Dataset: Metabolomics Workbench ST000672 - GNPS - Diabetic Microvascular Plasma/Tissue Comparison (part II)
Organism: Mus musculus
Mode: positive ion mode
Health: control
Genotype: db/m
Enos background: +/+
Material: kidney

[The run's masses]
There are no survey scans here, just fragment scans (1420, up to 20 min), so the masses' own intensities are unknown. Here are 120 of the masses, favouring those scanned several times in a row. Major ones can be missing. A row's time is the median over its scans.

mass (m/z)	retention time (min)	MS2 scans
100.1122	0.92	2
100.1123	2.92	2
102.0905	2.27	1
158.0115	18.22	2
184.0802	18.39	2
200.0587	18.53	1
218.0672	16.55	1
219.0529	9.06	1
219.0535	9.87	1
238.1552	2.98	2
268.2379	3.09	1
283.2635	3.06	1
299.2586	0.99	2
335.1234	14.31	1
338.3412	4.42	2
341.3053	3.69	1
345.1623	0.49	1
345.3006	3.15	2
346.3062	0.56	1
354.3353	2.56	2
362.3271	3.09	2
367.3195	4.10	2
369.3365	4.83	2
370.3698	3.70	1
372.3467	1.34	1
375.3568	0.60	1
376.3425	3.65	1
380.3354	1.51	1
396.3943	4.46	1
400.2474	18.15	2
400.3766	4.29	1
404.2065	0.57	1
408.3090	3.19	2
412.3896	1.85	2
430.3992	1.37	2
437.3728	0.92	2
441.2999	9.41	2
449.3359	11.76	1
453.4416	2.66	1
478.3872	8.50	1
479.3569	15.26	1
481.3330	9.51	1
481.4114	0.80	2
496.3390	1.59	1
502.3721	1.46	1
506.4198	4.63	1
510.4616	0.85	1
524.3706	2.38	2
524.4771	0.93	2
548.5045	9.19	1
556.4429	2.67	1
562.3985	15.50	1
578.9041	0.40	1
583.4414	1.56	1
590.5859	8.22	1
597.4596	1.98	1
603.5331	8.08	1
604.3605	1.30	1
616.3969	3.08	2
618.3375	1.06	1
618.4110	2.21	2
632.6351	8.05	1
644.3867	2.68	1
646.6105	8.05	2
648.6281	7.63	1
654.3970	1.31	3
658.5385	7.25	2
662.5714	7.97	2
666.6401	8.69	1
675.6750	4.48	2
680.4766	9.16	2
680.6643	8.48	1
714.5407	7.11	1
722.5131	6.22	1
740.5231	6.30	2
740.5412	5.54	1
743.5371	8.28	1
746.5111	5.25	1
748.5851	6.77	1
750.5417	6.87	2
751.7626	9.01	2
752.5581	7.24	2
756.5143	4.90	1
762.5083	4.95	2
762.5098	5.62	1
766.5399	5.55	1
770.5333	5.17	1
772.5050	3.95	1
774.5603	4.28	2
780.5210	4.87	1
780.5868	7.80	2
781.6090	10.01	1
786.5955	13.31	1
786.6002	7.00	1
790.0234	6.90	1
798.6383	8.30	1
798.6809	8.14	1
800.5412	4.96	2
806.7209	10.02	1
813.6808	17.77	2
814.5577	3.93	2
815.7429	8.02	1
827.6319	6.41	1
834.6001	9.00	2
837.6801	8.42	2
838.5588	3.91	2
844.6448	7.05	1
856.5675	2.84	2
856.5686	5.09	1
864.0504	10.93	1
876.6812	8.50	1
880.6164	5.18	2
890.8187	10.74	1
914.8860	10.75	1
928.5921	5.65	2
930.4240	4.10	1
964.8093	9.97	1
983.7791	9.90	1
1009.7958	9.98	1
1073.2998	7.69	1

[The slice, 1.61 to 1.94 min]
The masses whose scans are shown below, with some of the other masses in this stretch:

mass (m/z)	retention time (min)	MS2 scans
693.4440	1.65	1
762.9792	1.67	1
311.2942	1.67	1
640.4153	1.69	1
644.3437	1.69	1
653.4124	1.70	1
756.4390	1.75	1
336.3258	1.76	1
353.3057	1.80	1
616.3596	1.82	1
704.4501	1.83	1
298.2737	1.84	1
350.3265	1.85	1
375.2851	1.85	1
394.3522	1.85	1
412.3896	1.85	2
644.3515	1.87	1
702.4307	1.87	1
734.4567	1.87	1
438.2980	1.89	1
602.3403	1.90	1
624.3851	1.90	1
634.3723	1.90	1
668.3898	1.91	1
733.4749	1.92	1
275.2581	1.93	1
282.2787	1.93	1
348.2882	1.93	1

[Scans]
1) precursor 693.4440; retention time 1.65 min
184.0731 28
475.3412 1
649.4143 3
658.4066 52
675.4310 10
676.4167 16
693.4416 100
Ranked ion formulas (unconfirmed): C36H61N4O9+ 0.41. Precursor loses H2O + NH3 to 658.4066.

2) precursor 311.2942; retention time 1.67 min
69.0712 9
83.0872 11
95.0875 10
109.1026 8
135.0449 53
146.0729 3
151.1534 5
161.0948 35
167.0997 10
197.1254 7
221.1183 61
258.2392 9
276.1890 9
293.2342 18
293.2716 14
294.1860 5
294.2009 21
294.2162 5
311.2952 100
Composition C20H39O2+; not identified further. This scan alone may not settle the call.

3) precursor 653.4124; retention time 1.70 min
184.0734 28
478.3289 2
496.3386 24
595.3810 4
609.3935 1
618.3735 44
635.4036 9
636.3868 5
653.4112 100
Best ion formula, uncertain: C31H62N2O10P+. Estimated probability 0.70.
Peaks: 478.3289 C24H49NO6P+ | 496.3386 C24H51NO7P+ | 635.4036 C31H60N2O9P+ (H2O lost) | 636.3868 C31H59NO10P+ (NH3 lost) | 653.4112 C31H62N2O10P+ (precursor)

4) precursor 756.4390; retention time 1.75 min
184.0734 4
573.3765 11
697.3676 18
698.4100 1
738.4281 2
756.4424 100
Ranked ion formulas (unconfirmed): C35H66NO16+ 0.38. Precursor loses H2O to 738.4281, C3H9N to 697.3676.

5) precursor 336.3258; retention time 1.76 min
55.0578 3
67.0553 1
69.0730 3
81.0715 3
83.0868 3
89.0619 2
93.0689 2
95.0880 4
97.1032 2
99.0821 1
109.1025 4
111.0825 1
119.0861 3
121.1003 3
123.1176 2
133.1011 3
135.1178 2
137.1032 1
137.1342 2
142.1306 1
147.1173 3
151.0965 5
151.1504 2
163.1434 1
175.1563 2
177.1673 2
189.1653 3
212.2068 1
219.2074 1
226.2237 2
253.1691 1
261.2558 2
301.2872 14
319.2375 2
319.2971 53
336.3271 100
Composition C22H42NO+; not identified further. This scan alone may not settle the call.

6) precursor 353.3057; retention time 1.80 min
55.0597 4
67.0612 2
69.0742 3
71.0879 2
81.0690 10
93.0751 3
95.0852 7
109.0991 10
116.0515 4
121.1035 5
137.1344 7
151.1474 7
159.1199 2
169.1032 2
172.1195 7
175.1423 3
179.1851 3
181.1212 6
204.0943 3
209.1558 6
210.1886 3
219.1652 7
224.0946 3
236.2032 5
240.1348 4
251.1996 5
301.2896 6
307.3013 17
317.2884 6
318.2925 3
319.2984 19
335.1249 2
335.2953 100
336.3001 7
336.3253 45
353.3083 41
C22H41O3+; most likely C22H40O3 as [M+H]+. No structure assigned. Estimated probability 0.77.
Peaks: 81.0690 C6H9+ | 95.0852 C7H11+ | 251.1996 C16H27O2+ | 307.3013 C21H39O+ (CH2O2 lost) | 335.2953 C22H39O2+ (H2O lost) | 353.3083 C22H41O3+ (precursor)

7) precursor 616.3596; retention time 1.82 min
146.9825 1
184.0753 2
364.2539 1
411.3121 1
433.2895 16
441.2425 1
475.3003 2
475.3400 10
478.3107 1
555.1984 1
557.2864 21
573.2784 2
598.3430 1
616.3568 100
Composition C29H56NNaO9P+; not identified further. Estimated probability 0.91.
Peaks: 146.9825 C2H5NaO4P+ | 433.2895 C26H42O3P+ | 475.3003 C28H44O4P+ | 475.3400 C27H48NaO5+ | 557.2864 C26H47NaO9P+ (C3H9N lost) | 616.3568 C29H56NNaO9P+ (precursor)

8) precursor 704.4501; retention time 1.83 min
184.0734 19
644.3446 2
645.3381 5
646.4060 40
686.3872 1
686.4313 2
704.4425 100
Ranked ion formulas (unconfirmed): C36H67NO10P+ 0.14.

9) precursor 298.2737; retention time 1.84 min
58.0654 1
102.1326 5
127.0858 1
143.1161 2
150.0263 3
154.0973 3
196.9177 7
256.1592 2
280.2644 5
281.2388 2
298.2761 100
Best ion formula, uncertain: C18H36NO2+.

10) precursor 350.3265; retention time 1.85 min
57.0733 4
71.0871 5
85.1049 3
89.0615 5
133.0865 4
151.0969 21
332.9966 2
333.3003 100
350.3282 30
[M+NH4]+ of C19H40O4; a weak lead is 2-[2-(2-tridecoxyethoxy)ethoxy]ethanol, CCCCCCCCCCCCCOCCOCCOCCO or something close to it. Estimated probability 0.51.
Structure candidates for C19H40O4 [M+NH4]+, most likely first: 2-[2-(2-tridecoxyethoxy)ethoxy]ethanol, CCCCCCCCCCCCCOCCOCCOCCO (0.35) | 2-[2-[2-(11-methyldodecoxy)ethoxy]ethoxy]ethanol, CC(C)CCCCCCCCCCOCCOCCOCCO (0.05) | none of these (0.60)
Peaks: 151.0969 C6H15O4+ | 333.3003 C19H41O4+ (NH3 lost) | 350.3282 C19H44NO4+ (precursor)

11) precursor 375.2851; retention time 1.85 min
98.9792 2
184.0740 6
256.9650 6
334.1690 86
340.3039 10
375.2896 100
Appears at about the same time as scan 6, and the two masses fit one molecule, C22H40O3, as [M+H]+ there and [M+Na]+ here. The ion is then C22H40NaO3+.

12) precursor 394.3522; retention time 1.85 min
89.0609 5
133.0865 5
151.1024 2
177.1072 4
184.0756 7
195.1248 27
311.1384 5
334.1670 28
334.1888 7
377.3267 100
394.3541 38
C21H48NO5+; most likely C21H44O5 as [M+NH4]+. No structure assigned. Estimated probability 0.96. Class: Organooxygen compounds.
Structure candidates for C21H44O5 [M+NH4]+, most likely first: 2-[2-[2-(2-tridecoxyethoxy)ethoxy]ethoxy]ethanol, CCCCCCCCCCCCCOCCOCCOCCOCCO (0.46) | 2-[2-[2-[2-(11-methyldodecoxy)ethoxy]ethoxy]ethoxy]ethanol, CC(C)CCCCCCCCCCOCCOCCOCCOCCO (0.08) | none of these (0.46)
Peaks: 195.1248 C8H19O5+ | 377.3267 C21H45O5+ (NH3 lost) | 394.3541 C21H48NO5+ (precursor)

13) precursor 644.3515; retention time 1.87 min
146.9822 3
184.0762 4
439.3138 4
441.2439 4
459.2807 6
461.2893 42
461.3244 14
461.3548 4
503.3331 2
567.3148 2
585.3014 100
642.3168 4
A weak lead: PC 22:2;O2, C30H56NO10P, [M+Na]+. This scan alone may not settle the call. Estimated probability 0.71.
Peaks: 585.3014 C27H49NNaO9P+•

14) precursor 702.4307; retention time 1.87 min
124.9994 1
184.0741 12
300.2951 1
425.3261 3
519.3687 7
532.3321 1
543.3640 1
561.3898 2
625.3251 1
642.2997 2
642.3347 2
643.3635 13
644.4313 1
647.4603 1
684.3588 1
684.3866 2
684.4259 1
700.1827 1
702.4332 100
Ranked ion formulas (unconfirmed): C34H66NNaO10P+ 0.43; C36H65NO10P+ 0.12. Precursor loses C3H9N to 643.3635.

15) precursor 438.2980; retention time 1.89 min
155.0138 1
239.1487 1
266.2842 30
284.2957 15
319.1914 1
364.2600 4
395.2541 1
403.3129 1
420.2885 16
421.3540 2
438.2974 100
Level 3: C21H44NO6P | [M+H]+ | LPE O-16:1 or isomer.
Peaks: 266.2842 C18H36N+ | 284.2957 C18H38NO+ | 364.2600 C18H39NO4P+ (C3H6O2 lost) | 420.2885 C21H43NO5P+ (H2O lost) | 438.2974 C21H45NO6P+ (precursor)

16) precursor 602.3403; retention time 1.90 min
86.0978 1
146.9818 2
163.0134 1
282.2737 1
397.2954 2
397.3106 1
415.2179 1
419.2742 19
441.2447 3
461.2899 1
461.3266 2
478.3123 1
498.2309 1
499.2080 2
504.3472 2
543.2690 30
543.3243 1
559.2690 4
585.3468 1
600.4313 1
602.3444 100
A weak lead: PC 20:1;O, C28H54NO9P, [M+Na]+. Estimated probability 0.65.
Peaks: 146.9818 C2H5NaO4P+ | 419.2742 C25H40O3P+ | 461.3266 C26H46NaO5+ | 543.2690 C25H45NaO9P+ (C3H9N lost) | 602.3444 C28H54NNaO9P+ (precursor)

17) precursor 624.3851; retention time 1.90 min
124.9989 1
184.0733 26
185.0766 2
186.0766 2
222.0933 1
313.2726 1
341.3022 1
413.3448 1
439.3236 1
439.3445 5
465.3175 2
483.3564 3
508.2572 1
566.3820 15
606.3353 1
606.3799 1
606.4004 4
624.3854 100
C30H59NO10P+; most likely C30H58NO10P as [M+H]+. No structure assigned. Estimated probability 0.91. Class: Glycerophospholipids.
Peaks: 439.3445 C26H47O5+ | 465.3175 C27H46O4P+ | 566.3820 C28H57NO8P+ (C2H2O2 lost) | 624.3854 C30H59NO10P+ (precursor)

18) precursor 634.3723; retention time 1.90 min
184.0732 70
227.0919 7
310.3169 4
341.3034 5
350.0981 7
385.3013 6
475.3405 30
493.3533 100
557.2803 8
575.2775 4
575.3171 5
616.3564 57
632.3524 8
Composition C31H57NO10P+; not identified further. Estimated probability 0.95. Class: Glycerophospholipids.
Peaks: 227.0919 C11H15O5+ | 475.3405 C29H47O5+ | 493.3533 C29H49O6+

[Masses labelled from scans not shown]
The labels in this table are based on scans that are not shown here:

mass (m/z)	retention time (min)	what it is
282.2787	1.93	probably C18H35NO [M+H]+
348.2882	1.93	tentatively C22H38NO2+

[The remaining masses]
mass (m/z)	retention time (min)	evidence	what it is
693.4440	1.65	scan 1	no label
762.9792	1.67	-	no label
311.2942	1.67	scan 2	probably C20H39O2+
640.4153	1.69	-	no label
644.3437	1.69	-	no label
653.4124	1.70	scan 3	tentatively C31H62N2O10P+
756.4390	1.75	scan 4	no label
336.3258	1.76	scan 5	probably C22H42NO+
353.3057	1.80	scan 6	probably C22H40O3 [M+H]+
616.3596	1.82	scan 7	C29H56NNaO9P+
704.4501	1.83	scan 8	no label
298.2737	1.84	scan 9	tentatively C18H36NO2+
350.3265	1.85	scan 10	tentatively 2-[2-(2-tridecoxyethoxy)ethoxy]ethanol or an isomer, C19H40O4 [M+NH4]+, usually a lab contaminant
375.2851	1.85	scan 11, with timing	probably [M+Na]+ of the molecule that gives 353.3057 (C22H40O3)
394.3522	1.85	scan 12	probably C21H44O5 [M+NH4]+
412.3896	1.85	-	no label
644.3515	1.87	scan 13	tentatively PC 22:2;O2, C30H56NO10P [M+Na]+
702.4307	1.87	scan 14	no label
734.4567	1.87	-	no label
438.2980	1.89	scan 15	tentatively LPE O-16:1 or an isomer, C21H44NO6P [M+H]+
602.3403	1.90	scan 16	tentatively PC 20:1;O, C28H54NO9P [M+Na]+
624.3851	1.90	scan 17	probably C30H58NO10P [M+H]+
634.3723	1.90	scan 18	C31H57NO10P+
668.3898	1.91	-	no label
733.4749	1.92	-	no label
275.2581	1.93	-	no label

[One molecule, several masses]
- At 1.80 min, 2 masses probably come from one molecule, C22H40O3: 353.3057 [M+H]+ and 375.2851 [M+Na]+.